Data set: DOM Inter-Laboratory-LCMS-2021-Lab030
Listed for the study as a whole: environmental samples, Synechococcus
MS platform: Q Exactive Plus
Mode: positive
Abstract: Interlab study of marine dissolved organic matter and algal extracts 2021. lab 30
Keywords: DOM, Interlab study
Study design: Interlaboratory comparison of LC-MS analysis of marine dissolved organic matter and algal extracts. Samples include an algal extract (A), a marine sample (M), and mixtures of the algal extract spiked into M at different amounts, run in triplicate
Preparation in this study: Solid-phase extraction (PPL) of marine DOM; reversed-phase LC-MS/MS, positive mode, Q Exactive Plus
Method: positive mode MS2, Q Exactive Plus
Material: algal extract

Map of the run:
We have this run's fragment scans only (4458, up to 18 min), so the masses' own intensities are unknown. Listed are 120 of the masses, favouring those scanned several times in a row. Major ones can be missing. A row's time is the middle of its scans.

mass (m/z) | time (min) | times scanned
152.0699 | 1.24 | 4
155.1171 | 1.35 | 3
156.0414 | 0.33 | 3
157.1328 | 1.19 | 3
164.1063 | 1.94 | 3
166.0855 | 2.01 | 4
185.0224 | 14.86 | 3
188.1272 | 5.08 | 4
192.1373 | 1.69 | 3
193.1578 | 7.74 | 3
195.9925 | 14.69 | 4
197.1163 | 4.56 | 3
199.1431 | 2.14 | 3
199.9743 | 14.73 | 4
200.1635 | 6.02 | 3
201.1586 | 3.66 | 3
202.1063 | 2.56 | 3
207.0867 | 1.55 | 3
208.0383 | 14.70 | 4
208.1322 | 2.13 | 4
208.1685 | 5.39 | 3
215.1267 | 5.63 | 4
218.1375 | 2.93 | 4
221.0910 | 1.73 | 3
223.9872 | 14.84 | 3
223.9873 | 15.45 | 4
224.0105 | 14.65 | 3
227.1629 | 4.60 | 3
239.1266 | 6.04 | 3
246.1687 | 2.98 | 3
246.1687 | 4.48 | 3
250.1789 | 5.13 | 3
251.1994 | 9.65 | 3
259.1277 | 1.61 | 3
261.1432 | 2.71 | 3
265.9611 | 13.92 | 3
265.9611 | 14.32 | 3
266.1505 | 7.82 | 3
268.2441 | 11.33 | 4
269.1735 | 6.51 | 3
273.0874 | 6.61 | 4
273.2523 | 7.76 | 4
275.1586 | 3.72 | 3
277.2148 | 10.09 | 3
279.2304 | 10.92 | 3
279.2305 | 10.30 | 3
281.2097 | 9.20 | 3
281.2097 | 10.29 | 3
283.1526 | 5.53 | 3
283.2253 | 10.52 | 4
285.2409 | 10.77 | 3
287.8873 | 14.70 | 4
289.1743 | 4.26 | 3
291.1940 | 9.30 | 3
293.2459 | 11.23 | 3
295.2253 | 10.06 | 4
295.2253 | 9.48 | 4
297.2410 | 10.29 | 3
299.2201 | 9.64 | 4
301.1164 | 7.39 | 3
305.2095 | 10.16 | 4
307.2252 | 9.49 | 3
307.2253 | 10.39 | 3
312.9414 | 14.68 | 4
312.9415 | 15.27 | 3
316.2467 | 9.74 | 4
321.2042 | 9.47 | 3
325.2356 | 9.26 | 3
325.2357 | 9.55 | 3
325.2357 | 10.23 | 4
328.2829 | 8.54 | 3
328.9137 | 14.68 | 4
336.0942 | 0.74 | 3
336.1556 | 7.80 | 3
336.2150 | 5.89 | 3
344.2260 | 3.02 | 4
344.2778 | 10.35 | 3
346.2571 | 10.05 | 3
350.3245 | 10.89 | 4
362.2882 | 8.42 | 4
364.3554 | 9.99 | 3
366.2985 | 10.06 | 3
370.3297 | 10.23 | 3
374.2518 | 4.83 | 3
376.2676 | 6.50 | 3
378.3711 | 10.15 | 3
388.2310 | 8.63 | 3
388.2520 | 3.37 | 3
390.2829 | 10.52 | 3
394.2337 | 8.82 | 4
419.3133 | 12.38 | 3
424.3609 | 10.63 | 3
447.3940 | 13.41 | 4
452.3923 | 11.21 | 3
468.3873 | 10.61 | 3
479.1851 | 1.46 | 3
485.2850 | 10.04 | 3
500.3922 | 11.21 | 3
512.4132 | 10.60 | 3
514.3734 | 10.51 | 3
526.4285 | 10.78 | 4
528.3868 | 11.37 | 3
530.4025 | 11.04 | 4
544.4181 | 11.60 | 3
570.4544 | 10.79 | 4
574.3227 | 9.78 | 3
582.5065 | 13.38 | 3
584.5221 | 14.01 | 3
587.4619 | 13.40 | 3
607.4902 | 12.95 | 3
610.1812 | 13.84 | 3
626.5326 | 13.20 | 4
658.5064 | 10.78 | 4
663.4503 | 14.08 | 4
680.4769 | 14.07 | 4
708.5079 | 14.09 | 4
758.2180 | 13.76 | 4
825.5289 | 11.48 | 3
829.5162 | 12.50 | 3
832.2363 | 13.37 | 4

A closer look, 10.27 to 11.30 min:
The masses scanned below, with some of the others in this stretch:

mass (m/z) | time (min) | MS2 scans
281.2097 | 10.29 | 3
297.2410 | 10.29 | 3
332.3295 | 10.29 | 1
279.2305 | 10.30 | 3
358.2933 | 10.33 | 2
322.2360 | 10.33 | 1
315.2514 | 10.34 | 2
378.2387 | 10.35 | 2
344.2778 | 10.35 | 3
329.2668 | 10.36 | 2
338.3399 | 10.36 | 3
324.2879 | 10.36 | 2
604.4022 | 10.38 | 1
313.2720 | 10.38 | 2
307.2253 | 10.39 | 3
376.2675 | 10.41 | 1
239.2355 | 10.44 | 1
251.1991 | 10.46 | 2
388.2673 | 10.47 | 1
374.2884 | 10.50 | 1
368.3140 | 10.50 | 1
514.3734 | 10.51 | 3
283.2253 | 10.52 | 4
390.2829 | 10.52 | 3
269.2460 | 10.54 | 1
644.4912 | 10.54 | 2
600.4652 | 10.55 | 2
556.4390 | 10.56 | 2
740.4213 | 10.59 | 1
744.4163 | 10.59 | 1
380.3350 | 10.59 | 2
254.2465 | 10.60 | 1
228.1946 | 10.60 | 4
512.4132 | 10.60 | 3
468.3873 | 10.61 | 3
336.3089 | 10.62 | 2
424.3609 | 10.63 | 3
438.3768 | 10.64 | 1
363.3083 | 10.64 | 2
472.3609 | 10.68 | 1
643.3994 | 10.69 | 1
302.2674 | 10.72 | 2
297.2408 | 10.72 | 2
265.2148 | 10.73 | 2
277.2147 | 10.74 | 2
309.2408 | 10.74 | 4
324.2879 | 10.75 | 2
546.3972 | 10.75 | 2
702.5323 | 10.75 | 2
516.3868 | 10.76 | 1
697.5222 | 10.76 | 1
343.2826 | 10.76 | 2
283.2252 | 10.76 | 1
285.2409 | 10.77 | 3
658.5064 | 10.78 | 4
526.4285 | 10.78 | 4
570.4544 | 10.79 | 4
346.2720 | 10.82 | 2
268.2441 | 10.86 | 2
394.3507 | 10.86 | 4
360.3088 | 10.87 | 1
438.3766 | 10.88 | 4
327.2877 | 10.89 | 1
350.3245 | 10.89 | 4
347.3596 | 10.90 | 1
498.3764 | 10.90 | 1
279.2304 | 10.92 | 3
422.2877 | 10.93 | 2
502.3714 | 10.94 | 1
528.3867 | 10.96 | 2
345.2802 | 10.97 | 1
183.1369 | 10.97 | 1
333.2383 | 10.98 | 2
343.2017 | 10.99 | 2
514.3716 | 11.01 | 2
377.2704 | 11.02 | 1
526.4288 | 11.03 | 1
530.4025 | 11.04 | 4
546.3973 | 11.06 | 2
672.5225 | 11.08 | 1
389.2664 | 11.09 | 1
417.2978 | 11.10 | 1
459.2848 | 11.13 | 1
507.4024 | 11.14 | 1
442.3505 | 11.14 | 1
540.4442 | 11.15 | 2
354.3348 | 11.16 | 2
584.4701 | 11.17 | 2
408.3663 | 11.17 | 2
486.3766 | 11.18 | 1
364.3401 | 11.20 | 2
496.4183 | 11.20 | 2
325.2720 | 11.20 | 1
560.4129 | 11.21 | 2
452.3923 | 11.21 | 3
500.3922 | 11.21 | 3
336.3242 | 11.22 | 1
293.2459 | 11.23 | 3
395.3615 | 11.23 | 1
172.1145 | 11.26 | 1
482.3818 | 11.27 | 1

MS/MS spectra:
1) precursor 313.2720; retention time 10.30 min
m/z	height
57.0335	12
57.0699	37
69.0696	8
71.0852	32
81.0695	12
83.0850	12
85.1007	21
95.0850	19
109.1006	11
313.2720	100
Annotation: The ion is C19H37O3+. Estimated probability 1.00.
Assigned peaks: 57.0335 C3H5O+; 57.0699 C4H9+; 69.0696 C5H9+; 71.0852 C5H11+; 81.0695 C6H9+; 83.0850 C6H11+; 85.1007 C6H13+; 95.0850 C7H11+; 109.1006 C8H13+; 313.2720 precursor

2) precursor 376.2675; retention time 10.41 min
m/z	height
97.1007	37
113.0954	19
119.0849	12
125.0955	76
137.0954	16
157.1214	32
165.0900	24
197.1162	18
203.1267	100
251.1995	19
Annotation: C19H38NO6+; most likely C19H34O6 as [M+NH4]+. No structure assigned. Estimated probability 0.90.
Assigned peaks: 97.1007 C7H13+; 113.0954 C7H13O+; 119.0849 C9H11+; 125.0955 C8H13O+; 137.0954 C9H13O+; 157.1214 C9H17O2+; 165.0900 C10H13O2+; 197.1162 C11H17O3+; 203.1267 C10H19O4+; 251.1995 C16H27O2+

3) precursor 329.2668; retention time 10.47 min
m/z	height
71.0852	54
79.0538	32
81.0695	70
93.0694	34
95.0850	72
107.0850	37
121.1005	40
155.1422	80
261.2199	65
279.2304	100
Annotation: C19H37O4+; most likely C19H36O4 as [M+H]+. No structure assigned. Estimated probability 0.99.
Assigned peaks: 71.0852 C5H11+; 79.0538 C6H7+; 81.0695 C6H9+; 93.0694 C7H9+; 95.0850 C7H11+; 107.0850 C8H11+; 121.1005 C9H13+; 155.1422 C10H19O+; 261.2199 C18H29O+; 279.2304 C18H31O2+

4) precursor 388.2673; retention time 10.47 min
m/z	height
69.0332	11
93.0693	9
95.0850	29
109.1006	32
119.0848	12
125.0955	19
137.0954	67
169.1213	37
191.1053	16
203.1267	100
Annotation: C20H38NO6+; most likely C20H34O6 as [M+NH4]+. No structure assigned. Estimated probability 0.97.
Assigned peaks: 69.0332 C4H5O+; 93.0693 C7H9+; 95.0850 C7H11+; 109.1006 C8H13+; 119.0848 C9H11+; 125.0955 C8H13O+; 137.0954 C9H13O+; 169.1213 C10H17O2+; 191.1053 C12H15O2+; 203.1267 C10H19O4+

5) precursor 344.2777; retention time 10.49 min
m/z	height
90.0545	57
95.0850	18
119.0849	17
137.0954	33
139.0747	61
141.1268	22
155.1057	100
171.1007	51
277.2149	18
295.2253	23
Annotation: The ion is C19H38NO4+. Estimated probability 0.97.
Assigned peaks: 95.0850 C7H11+; 119.0849 C9H11+; 137.0954 C9H13O+; 139.0747 C8H11O2+; 141.1268 C9H17O+; 155.1057 C9H15O2+; 171.1007 C9H15O3+; 277.2149 C18H29O2+; 295.2253 C18H31O3+

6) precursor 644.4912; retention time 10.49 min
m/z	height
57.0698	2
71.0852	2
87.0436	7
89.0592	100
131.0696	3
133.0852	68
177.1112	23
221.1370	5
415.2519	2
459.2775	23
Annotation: Level 3: related to the [M+NH4]+ ion of Polidocanol, CCCCCCCCCCCCOCCOCCOCCOCCOCCOCCOCCOCCOCCO, with +C2H4O (+44.0262 Da). (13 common, 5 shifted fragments) Formula C32H66O11, [M+NH4]+. The scaffold is a hypothesis.
Assigned peaks: 57.0698 C4H9+; 71.0852 C5H11+; 87.0436 C4H7O2+; 89.0592 C4H9O2+; 131.0696 C6H11O3+; 133.0852 C6H13O3+; 177.1112 C8H17O4+; 221.1370 C10H21O5+; 415.2519 C18H39O10+; 459.2775 C20H43O11+

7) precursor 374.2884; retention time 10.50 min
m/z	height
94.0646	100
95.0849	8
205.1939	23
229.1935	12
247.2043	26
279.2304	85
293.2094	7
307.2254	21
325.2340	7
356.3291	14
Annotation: The ion is C20H40NO5+. Estimated probability 0.92.
Assigned peaks: 95.0849 C7H11+; 205.1939 C15H25+; 229.1935 C17H25+; 247.2043 C17H27O+; 279.2304 C18H31O2+; 293.2094 C18H29O3+; 307.2254 C19H31O3+

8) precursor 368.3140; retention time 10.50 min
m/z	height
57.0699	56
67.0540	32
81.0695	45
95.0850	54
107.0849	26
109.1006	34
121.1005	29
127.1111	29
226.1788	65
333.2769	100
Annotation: C22H42NO3+; most likely C22H41NO3 as [M+H]+. No structure assigned. Estimated probability 0.76.
Assigned peaks: 57.0699 C4H9+; 67.0540 C5H7+; 81.0695 C6H9+; 95.0850 C7H11+; 107.0849 C8H11+; 109.1006 C8H13+; 121.1005 C9H13+; 127.1111 C8H15O+; 226.1788 C13H24NO2+; 333.2769 C22H37O2+ (H2O + NH3 lost)

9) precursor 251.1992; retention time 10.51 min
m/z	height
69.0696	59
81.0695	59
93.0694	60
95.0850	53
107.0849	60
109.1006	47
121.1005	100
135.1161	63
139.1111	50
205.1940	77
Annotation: The ion is C16H27O2+. Estimated probability 1.00.
Assigned peaks: 69.0696 C5H9+; 81.0695 C6H9+; 93.0694 C7H9+; 95.0850 C7H11+; 107.0849 C8H11+; 109.1006 C8H13+; 121.1005 C9H13+; 135.1161 C10H15+; 139.1111 C9H15O+; 205.1940 C15H25+ (CH2O2 lost)

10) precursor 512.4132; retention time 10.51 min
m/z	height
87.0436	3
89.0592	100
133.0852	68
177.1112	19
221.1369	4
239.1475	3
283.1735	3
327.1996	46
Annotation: C26H58NO8+; most likely C26H54O8 as [M+NH4]+. No structure assigned. Estimated probability 0.96. Likely class: Organooxygen compounds.
Assigned peaks: 89.0592 C4H9O2+; 133.0852 C6H13O3+; 177.1112 C8H17O4+; 327.1996 C14H31O8+

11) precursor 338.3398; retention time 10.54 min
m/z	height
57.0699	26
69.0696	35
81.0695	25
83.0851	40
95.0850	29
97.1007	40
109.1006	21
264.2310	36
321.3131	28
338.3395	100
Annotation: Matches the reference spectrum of FA 22:1 amide: C22H43NO, ion [M+H]+.
Assigned peaks: 57.0699 C4H9+; 69.0696 C5H9+; 81.0695 C6H9+; 83.0851 C6H11+; 95.0850 C7H11+; 97.1007 C7H13+; 109.1006 C8H13+; 321.3131 C22H41O+ (NH3 lost); 338.3395 precursor

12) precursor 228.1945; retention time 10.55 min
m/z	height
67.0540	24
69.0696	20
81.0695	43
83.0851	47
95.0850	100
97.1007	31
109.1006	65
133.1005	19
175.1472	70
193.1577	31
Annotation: The ion is C13H26NO2+. Estimated probability 1.00. Likely class: Fatty Acyls.
Assigned peaks: 67.0540 C5H7+; 69.0696 C5H9+; 81.0695 C6H9+; 83.0851 C6H11+; 95.0850 C7H11+; 97.1007 C7H13+; 109.1006 C8H13+; 133.1005 C10H13+; 175.1472 C13H19+ (2 H2O + NH3 lost); 193.1577 C13H21O+ (H2O + NH3 lost)

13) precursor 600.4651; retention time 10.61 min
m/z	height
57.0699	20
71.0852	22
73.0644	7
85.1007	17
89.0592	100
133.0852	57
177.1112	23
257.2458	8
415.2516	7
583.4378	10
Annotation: Level 2: Polidocanol | C30H62O10 | [M+NH4]+ | CCCCCCCCCCCCOCCOCCOCCOCCOCCOCCOCCOCCOCCO Chain, branch and double-bond positions are not determined. (Organic oxygen compounds > Organooxygen compounds).
Assigned peaks: 57.0699 C4H9+; 71.0852 C5H11+; 73.0644 C4H9O+; 85.1007 C6H13+; 89.0592 C4H9O2+; 133.0852 C6H13O3+; 177.1112 C8H17O4+; 257.2458 C16H33O2+; 415.2516 C18H39O10+; 583.4378 C30H63O10+ (NH3 lost)

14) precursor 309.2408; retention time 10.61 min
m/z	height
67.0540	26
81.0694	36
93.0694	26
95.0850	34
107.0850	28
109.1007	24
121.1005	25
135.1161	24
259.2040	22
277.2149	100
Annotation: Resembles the [M+H-H2O]+ spectrum of FA 18:1;O methyl ester (m/z 295.2632); the precursor differs by +O -H2. 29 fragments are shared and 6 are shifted. That gives C19H33O3+. Suggests CH2 oxidized to a carbonyl. The link is tentative.
Assigned peaks: 67.0540 C5H7+; 81.0694 C6H9+; 93.0694 C7H9+; 95.0850 C7H11+; 107.0850 C8H11+; 109.1007 C8H13+; 121.1005 C9H13+; 135.1161 C10H15+; 259.2040 C18H27O+; 277.2149 C18H29O2+ (CH4O lost)

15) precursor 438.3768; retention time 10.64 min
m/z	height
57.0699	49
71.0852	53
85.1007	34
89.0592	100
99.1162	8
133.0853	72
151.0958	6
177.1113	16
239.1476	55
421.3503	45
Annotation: C23H52NO6+; most likely C23H48O6 as [M+NH4]+. No structure assigned. Estimated probability 0.99. Likely class: Organooxygen compounds.
Assigned peaks: 57.0699 C4H9+; 71.0852 C5H11+; 85.1007 C6H13+; 99.1162 C7H15+; 151.0958 C6H15O4+; 239.1476 C10H23O6+; 421.3503 C23H49O6+ (NH3 lost)

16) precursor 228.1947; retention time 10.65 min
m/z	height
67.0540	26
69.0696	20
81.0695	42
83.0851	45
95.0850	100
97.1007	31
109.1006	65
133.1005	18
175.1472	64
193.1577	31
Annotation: The ion is C13H26NO2+. Estimated probability 1.00. Likely class: Fatty Acyls.
Assigned peaks: 67.0540 C5H7+; 69.0696 C5H9+; 81.0695 C6H9+; 83.0851 C6H11+; 95.0850 C7H11+; 97.1007 C7H13+; 109.1006 C8H13+; 133.1005 C10H13+; 175.1472 C13H19+ (2 H2O + NH3 lost); 193.1577 C13H21O+ (H2O + NH3 lost)

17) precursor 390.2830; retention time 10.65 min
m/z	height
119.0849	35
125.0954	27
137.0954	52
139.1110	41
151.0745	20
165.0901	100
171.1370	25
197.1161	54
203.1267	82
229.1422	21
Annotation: C20H40NO6+; most likely C20H36O6 as [M+NH4]+. No structure assigned. Estimated probability 0.97. Likely class: Fatty Acyls.
Assigned peaks: 119.0849 C9H11+; 125.0954 C8H13O+; 137.0954 C9H13O+; 139.1110 C9H15O+; 151.0745 C9H11O2+; 165.0901 C10H13O2+; 171.1370 C10H19O2+; 197.1161 C11H17O3+; 203.1267 C10H19O4+; 229.1422 C12H21O4+

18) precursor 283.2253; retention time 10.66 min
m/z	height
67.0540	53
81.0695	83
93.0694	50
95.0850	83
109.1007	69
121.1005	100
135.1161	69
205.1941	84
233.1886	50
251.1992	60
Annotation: The ion is C17H31O3+. Estimated probability 0.98.
Assigned peaks: 67.0540 C5H7+; 81.0695 C6H9+; 93.0694 C7H9+; 95.0850 C7H11+; 109.1007 C8H13+; 121.1005 C9H13+; 135.1161 C10H15+; 205.1941 C15H25+ (C2H6O3 lost); 233.1886 C16H25O+; 251.1992 C16H27O2+ (CH4O lost)

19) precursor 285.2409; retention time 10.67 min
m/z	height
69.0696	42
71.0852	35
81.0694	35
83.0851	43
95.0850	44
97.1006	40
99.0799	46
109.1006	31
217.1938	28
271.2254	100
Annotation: Level 3: related to the [M+H]+ ion of Methyl 12-hydroxyoctadecanoate, CCCCCCC(O)CCCCCCCCCCC(=O)OC, with -C2H6 (-30.0470 Da). (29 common, 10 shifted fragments) Ion C17H33O3+, neutral C17H32O3. The scaffold is a hypothesis.
Assigned peaks: 69.0696 C5H9+; 71.0852 C5H11+; 81.0694 C6H9+; 83.0851 C6H11+; 95.0850 C7H11+; 97.1006 C7H13+; 109.1006 C8H13+; 217.1938 C16H25+

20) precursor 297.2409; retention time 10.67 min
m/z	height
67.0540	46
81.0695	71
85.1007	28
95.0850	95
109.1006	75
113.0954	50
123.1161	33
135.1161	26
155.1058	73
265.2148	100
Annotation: The ion is C18H33O3+. Estimated probability 1.00.
Assigned peaks: 67.0540 C5H7+; 81.0695 C6H9+; 85.1007 C6H13+; 95.0850 C7H11+; 109.1006 C8H13+; 113.0954 C7H13O+; 123.1161 C9H15+; 135.1161 C10H15+; 155.1058 C9H15O2+; 265.2148 C17H29O2+ (CH4O lost)

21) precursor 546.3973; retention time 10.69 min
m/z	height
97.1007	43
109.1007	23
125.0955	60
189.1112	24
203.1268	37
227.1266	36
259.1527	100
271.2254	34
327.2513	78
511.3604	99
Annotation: C29H56NO8+; most likely C29H52O8 as [M+NH4]+. No structure assigned. Estimated probability 1.00.
Assigned peaks: 97.1007 C7H13+; 109.1007 C8H13+; 125.0955 C8H13O+; 189.1112 C9H17O4+; 203.1268 C10H19O4+; 227.1266 C12H19O4+; 259.1527 C13H23O5+; 271.2254 C16H31O3+; 327.2513 C19H35O4+; 511.3604 C29H51O7+ (H2O + NH3 lost)

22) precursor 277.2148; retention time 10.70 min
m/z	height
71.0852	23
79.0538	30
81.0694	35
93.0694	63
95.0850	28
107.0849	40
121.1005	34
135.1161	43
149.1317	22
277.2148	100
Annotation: The ion is C18H29O2+. May be an in-source fragment. Estimated probability 1.00.
Assigned peaks: 71.0852 C5H11+; 79.0538 C6H7+; 81.0694 C6H9+; 93.0694 C7H9+; 95.0850 C7H11+; 107.0849 C8H11+; 121.1005 C9H13+; 135.1161 C10H15+; 149.1317 C11H17+; 277.2148 precursor

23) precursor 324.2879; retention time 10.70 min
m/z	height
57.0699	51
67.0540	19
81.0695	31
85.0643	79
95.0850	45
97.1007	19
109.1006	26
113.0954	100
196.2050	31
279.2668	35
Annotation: The ion is C20H38NO2+. Estimated probability 0.97.
Assigned peaks: 57.0699 C4H9+; 67.0540 C5H7+; 81.0695 C6H9+; 85.0643 C5H9O+; 95.0850 C7H11+; 97.1007 C7H13+; 109.1006 C8H13+; 113.0954 C7H13O+; 196.2050 C13H26N+; 279.2668 C19H35O+ (CH3NO lost)

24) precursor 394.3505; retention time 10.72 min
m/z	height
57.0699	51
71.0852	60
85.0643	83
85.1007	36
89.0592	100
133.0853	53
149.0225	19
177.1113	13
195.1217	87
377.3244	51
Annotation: C21H48NO5+; most likely C21H44O5 as [M+NH4]+. No structure assigned. Estimated probability 0.96. Likely class: Organooxygen compounds.
Assigned peaks: 57.0699 C4H9+; 71.0852 C5H11+; 85.0643 C5H9O+; 85.1007 C6H13+; 195.1217 C8H19O5+; 377.3244 C21H45O5+ (NH3 lost)

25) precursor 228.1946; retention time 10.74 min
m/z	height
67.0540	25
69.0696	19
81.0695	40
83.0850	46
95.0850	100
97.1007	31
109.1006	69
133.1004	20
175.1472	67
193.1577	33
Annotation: The ion is C13H26NO2+. Estimated probability 1.00. Likely class: Fatty Acyls.
Assigned peaks: 67.0540 C5H7+; 69.0696 C5H9+; 81.0695 C6H9+; 83.0850 C6H11+; 95.0850 C7H11+; 97.1007 C7H13+; 109.1006 C8H13+; 133.1004 C10H13+; 175.1472 C13H19+ (2 H2O + NH3 lost); 193.1577 C13H21O+ (H2O + NH3 lost)

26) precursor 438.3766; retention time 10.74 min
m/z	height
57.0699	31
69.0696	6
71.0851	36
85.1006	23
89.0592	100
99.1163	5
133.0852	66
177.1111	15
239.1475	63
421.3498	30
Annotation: C23H52NO6+; most likely C23H48O6 as [M+NH4]+. No structure assigned. Estimated probability 0.99. Likely class: Organooxygen compounds.
Assigned peaks: 57.0699 C4H9+; 69.0696 C5H9+; 71.0851 C5H11+; 85.1006 C6H13+; 99.1163 C7H15+; 239.1475 C10H23O6+; 421.3498 C23H49O6+ (NH3 lost)

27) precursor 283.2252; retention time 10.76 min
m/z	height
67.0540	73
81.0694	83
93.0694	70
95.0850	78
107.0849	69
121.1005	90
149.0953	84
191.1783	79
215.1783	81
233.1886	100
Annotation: The ion is C17H31O3+. Estimated probability 0.99.
Assigned peaks: 67.0540 C5H7+; 81.0694 C6H9+; 93.0694 C7H9+; 95.0850 C7H11+; 107.0849 C8H11+; 121.1005 C9H13+; 149.0953 C10H13O+; 191.1783 C14H23+ (C3H8O3 lost); 215.1783 C16H23+; 233.1886 C16H25O+

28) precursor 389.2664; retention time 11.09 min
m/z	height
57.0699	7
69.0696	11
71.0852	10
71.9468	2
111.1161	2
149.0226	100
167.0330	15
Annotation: The ion is C24H37O4+. Estimated probability 1.00. Likely class: Benzene and substituted derivatives.
Assigned peaks: 57.0699 C4H9+; 69.0696 C5H9+; 71.0852 C5H11+; 149.0226 C8H5O3+; 167.0330 C8H7O4+

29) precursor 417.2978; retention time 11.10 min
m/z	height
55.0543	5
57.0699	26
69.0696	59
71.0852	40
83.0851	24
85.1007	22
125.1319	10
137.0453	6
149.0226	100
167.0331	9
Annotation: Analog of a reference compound (CC(CC(=O)OCC=CCO)C1CCC2C3CCC4CC(O)CCC4(C)C3CCC12C); mass difference -16.0313, -CH4. 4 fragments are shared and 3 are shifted. Formula C26H40O4, [M+H]+. The scaffold is a hypothesis.
Assigned peaks: 55.0543 C4H7+; 57.0699 C4H9+; 69.0696 C5H9+; 71.0852 C5H11+; 83.0851 C6H11+; 85.1007 C6H13+; 125.1319 C9H17+; 149.0226 C8H5O3+; 167.0331 C8H7O4+

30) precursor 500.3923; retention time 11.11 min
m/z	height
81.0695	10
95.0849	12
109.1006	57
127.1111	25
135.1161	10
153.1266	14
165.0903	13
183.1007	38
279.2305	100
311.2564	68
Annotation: The ion is C28H54NO6+. Estimated probability 0.94.
Assigned peaks: 81.0695 C6H9+; 95.0849 C7H11+; 109.1006 C8H13+; 127.1111 C8H15O+; 135.1161 C10H15+; 153.1266 C10H17O+; 165.0903 C10H13O2+; 183.1007 C10H15O3+; 279.2305 C18H31O2+; 311.2564 C19H35O3+

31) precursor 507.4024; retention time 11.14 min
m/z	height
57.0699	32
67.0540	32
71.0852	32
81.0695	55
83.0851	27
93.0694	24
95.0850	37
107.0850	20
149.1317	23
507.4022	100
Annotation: The ion is C31H55O5+. Estimated probability 0.91.
Assigned peaks: 57.0699 C4H9+; 67.0540 C5H7+; 71.0852 C5H11+; 81.0695 C6H9+; 83.0851 C6H11+; 93.0694 C7H9+; 95.0850 C7H11+; 107.0850 C8H11+; 149.1317 C11H17+; 507.4022 precursor

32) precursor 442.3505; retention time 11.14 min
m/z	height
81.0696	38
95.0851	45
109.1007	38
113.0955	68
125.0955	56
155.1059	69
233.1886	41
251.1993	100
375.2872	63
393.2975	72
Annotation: C25H48NO5+; most likely C25H44O5 as [M+NH4]+. No structure assigned. Estimated probability 0.96.
Assigned peaks: 81.0696 C6H9+; 95.0851 C7H11+; 109.1007 C8H13+; 113.0955 C7H13O+; 125.0955 C8H13O+; 155.1059 C9H15O2+; 233.1886 C16H25O+; 251.1993 C16H27O2+; 375.2872 C24H39O3+; 393.2975 C24H41O4+

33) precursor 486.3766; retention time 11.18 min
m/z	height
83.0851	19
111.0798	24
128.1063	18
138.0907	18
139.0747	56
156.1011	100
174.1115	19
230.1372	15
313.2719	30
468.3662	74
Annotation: C27H52NO6+; most likely C27H51NO6 as [M+H]+. No structure assigned. Estimated probability 0.91. Likely class: Glycerolipids.
Assigned peaks: 83.0851 C6H11+; 111.0798 C7H11O+; 128.1063 C7H14NO+; 138.0907 C8H12NO+; 139.0747 C8H11O2+; 156.1011 C8H14NO2+; 174.1115 C8H16NO3+; 230.1372 C11H20NO4+; 313.2719 C19H37O3+; 468.3662 C27H50NO5+ (H2O lost)

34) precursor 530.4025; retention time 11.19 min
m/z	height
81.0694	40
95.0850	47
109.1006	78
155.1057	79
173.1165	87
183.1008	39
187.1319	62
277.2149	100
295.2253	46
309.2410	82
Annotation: C29H56NO7+; most likely C29H52O7 as [M+NH4]+. No structure assigned. Estimated probability 0.88.
Assigned peaks: 81.0694 C6H9+; 95.0850 C7H11+; 109.1006 C8H13+; 155.1057 C9H15O2+; 173.1165 C9H17O3+; 183.1008 C10H15O3+; 187.1319 C10H19O3+; 277.2149 C18H29O2+; 295.2253 C18H31O3+; 309.2410 C19H33O3+

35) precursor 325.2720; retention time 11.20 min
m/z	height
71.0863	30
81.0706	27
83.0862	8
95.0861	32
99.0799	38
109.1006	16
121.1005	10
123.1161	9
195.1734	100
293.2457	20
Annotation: The ion is C20H37O3+. Estimated probability 0.99.
Assigned peaks: 99.0799 C6H11O+; 109.1006 C8H13+; 121.1005 C9H13+; 123.1161 C9H15+; 195.1734 C13H23O+; 293.2457 C19H33O2+ (CH4O lost)

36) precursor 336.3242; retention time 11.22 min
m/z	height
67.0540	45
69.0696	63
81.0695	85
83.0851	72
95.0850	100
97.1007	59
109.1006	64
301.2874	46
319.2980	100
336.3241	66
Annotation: The ion is C22H42NO+. Estimated probability 0.99.
Assigned peaks: 67.0540 C5H7+; 69.0696 C5H9+; 81.0695 C6H9+; 83.0851 C6H11+; 95.0850 C7H11+; 97.1007 C7H13+; 109.1006 C8H13+; 301.2874 C22H37+ (H2O + NH3 lost); 319.2980 C22H39O+ (NH3 lost); 336.3241 precursor

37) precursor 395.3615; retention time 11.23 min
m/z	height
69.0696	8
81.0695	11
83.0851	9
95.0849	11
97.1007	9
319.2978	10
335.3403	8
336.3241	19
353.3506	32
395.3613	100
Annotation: Best ion formula, uncertain: C24H47N2O2+. Estimated probability 0.78.
Assigned peaks: 69.0696 C5H9+; 81.0695 C6H9+; 83.0851 C6H11+; 95.0849 C7H11+; 97.1007 C7H13+; 319.2978 C22H39O+ (C2H8N2O lost); 335.3403 C22H43N2+ (C2H4O2 lost); 336.3241 C22H42NO+ (C2H5NO lost); 353.3506 C22H45N2O+ (C2H2O lost); 395.3613 precursor

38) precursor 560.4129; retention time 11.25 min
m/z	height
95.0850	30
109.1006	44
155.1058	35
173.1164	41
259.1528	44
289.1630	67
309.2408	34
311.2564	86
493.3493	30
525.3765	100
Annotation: C30H58NO8+; most likely C30H54O8 as [M+NH4]+. No structure assigned. Estimated probability 0.99.
Assigned peaks: 95.0850 C7H11+; 109.1006 C8H13+; 155.1058 C9H15O2+; 173.1164 C9H17O3+; 259.1528 C13H23O5+; 289.1630 C14H25O6+; 309.2408 C19H33O3+; 311.2564 C19H35O3+; 493.3493 C29H49O6+; 525.3765 C30H53O7+ (H2O + NH3 lost)

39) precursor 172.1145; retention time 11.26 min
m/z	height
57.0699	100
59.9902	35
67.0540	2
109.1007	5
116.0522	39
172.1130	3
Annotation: C9H18NS+; most likely C9H17NS as [M+H]+. No structure assigned. Estimated probability 0.98.
Assigned peaks: 57.0699 C4H9+; 59.9902 CH2NS+; 109.1007 C8H13+ (CH5NS lost); 116.0522 C5H10NS+ (C4H8 lost); 172.1130 precursor
Structure candidates for C9H17NS [M+H]+, most likely first: 1-isothiocyanato-2,4,4-trimethylpentane, CC(CN=C=S)CC(C)(C)C (0.12); 1-isothiocyanatooctane, CCCCCCCCN=C=S (0.11); CC(C)CCCCCN=C=S (in silico) (0.09); 1-isothiocyanato-2-methylheptane, CCCCCC(C)CN=C=S (0.03); other (0.65)

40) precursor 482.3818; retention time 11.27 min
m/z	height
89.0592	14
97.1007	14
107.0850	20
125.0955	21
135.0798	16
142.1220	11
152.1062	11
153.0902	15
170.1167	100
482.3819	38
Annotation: The ion is C28H52NO5+. This ion alone may not settle the call. Estimated probability 0.94.
Assigned peaks: 97.1007 C7H13+; 107.0850 C8H11+; 125.0955 C8H13O+; 135.0798 C9H11O+; 142.1220 C8H16NO+; 152.1062 C9H14NO+; 153.0902 C9H13O2+; 170.1167 C9H16NO2+; 482.3819 precursor

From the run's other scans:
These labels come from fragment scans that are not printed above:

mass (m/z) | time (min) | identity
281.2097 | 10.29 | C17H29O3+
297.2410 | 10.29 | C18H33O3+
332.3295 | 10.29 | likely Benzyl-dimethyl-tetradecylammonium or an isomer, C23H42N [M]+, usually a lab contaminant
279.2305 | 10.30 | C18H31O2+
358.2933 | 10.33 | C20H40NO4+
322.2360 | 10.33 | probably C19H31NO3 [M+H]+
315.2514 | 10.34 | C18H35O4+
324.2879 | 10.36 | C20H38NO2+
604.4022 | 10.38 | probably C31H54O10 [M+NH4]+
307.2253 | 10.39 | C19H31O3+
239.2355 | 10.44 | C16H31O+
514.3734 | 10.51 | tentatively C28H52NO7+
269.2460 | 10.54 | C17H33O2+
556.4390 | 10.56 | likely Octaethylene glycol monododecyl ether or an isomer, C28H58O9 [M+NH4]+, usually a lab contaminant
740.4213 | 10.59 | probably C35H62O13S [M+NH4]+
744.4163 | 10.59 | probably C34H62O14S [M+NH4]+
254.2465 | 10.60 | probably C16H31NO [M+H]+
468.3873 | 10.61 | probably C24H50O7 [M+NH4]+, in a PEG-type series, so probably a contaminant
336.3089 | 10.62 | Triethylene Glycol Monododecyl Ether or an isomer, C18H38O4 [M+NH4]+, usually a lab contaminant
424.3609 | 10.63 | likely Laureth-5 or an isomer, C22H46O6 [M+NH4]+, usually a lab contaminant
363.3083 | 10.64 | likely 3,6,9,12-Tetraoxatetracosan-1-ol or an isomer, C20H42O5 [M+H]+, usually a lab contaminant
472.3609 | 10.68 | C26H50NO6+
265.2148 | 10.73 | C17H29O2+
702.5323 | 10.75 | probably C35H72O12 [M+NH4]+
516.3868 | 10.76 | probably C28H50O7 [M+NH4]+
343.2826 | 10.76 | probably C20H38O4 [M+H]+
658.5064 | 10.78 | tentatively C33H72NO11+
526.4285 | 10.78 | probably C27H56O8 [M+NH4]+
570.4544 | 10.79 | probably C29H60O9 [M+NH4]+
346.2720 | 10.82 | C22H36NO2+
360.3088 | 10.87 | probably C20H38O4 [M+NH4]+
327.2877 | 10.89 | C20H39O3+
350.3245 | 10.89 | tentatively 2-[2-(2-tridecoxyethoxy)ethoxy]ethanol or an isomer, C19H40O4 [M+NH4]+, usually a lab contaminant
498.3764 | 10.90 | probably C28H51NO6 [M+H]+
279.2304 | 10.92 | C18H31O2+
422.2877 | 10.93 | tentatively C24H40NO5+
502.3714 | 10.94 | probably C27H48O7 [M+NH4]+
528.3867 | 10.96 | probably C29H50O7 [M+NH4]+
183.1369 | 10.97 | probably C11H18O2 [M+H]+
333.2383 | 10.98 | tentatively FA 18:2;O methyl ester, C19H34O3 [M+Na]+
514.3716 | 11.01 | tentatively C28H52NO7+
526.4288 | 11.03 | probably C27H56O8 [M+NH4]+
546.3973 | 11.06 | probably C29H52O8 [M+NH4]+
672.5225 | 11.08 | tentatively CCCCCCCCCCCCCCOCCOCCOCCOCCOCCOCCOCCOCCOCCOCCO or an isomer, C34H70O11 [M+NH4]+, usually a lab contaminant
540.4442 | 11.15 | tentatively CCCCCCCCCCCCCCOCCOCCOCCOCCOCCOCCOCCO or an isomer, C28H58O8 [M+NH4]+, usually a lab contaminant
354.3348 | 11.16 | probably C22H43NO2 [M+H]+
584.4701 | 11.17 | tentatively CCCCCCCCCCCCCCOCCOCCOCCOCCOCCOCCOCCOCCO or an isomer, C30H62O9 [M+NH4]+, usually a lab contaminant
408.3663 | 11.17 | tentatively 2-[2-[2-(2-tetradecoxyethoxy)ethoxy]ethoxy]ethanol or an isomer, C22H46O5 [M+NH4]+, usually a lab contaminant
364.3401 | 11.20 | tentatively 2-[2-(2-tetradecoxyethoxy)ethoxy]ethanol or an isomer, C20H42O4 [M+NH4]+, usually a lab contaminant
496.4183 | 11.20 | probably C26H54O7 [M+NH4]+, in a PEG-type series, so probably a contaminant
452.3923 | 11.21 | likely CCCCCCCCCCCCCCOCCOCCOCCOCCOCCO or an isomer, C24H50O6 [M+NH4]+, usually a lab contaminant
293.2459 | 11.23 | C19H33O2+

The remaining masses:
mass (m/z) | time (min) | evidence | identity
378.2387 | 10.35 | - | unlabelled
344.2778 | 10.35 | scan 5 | C19H38NO4+
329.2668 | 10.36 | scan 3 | probably C19H36O4 [M+H]+
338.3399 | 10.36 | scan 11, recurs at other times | putatively FA 22:1 amide, C22H43NO [M+H]+, usually a lab contaminant (perhaps background, or a peak's tail)
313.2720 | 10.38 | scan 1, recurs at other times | C19H37O3+ (perhaps background, or a peak's tail)
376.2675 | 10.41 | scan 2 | probably C19H34O6 [M+NH4]+
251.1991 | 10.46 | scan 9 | C16H27O2+
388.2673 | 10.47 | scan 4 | probably C20H34O6 [M+NH4]+
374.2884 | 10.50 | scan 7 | C20H40NO5+
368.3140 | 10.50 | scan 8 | probably C22H41NO3 [M+H]+
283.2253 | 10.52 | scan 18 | C17H31O3+
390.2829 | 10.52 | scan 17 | probably C20H36O6 [M+NH4]+
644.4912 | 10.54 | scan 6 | probably C32H66O11 [M+NH4]+, in a PEG-type series, so probably a contaminant
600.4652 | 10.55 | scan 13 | putatively Polidocanol or an isomer, C30H62O10 [M+NH4]+, usually a lab contaminant
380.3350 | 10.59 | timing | probably [M+NH4]+ of the molecule that gives 363.3083 (likely 3,6,9,12-Tetraoxatetracosan-1-ol or an isomer), usually a lab contaminant
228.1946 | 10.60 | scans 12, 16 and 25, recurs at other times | C13H26NO2+ (perhaps background, or a peak's tail)
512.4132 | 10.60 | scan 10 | probably C26H54O8 [M+NH4]+, in a PEG-type series, so probably a contaminant
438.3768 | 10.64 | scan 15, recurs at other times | probably C23H48O6 [M+NH4]+ (perhaps background, or a peak's tail)
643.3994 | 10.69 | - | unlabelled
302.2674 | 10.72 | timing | probably [M+NH4]+ of the molecule that gives 285.2409 (C17H32O3)
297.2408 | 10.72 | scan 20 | C18H33O3+
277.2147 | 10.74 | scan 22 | C18H29O2+
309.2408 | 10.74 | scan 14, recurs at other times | C19H33O3+ (perhaps background, or a peak's tail)
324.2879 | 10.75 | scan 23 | C20H38NO2+
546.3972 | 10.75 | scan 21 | probably C29H52O8 [M+NH4]+
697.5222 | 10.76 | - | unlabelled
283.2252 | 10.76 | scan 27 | C17H31O3+
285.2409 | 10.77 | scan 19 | probably C17H32O3 [M+H]+
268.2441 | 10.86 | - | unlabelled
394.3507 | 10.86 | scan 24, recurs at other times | probably C21H44O5 [M+NH4]+ (perhaps background, or a peak's tail)
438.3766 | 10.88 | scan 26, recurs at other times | probably C23H48O6 [M+NH4]+ (perhaps background, or a peak's tail)
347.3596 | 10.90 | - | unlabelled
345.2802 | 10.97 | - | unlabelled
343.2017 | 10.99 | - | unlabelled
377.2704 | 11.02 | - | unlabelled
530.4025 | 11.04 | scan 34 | probably C29H52O7 [M+NH4]+
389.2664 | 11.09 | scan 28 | C24H37O4+
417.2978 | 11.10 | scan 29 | probably C26H40O4 [M+H]+
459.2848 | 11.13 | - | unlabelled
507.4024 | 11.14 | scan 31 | C31H55O5+
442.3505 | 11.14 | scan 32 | probably C25H44O5 [M+NH4]+
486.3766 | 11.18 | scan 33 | probably C27H51NO6 [M+H]+
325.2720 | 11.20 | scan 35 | C20H37O3+
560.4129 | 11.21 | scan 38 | probably C30H54O8 [M+NH4]+
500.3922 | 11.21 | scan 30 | C28H54NO6+
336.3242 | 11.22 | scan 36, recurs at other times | C22H42NO+ (perhaps background, or a peak's tail)
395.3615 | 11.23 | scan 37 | tentatively C24H47N2O2+
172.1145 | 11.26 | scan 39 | probably C9H17NS [M+H]+
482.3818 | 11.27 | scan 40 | probably C28H52NO5+

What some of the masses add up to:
- At 10.64 min, 2 masses probably come from one molecule, likely 3,6,9,12-Tetraoxatetracosan-1-ol or an isomer (C20H42O5), usually a lab contaminant: 363.3083 [M+H]+ and 380.3350 [M+NH4]+.
- At 10.77 min, 2 masses probably come from one molecule, C17H32O3: 285.2409 [M+H]+ and 302.2674 [M+NH4]+.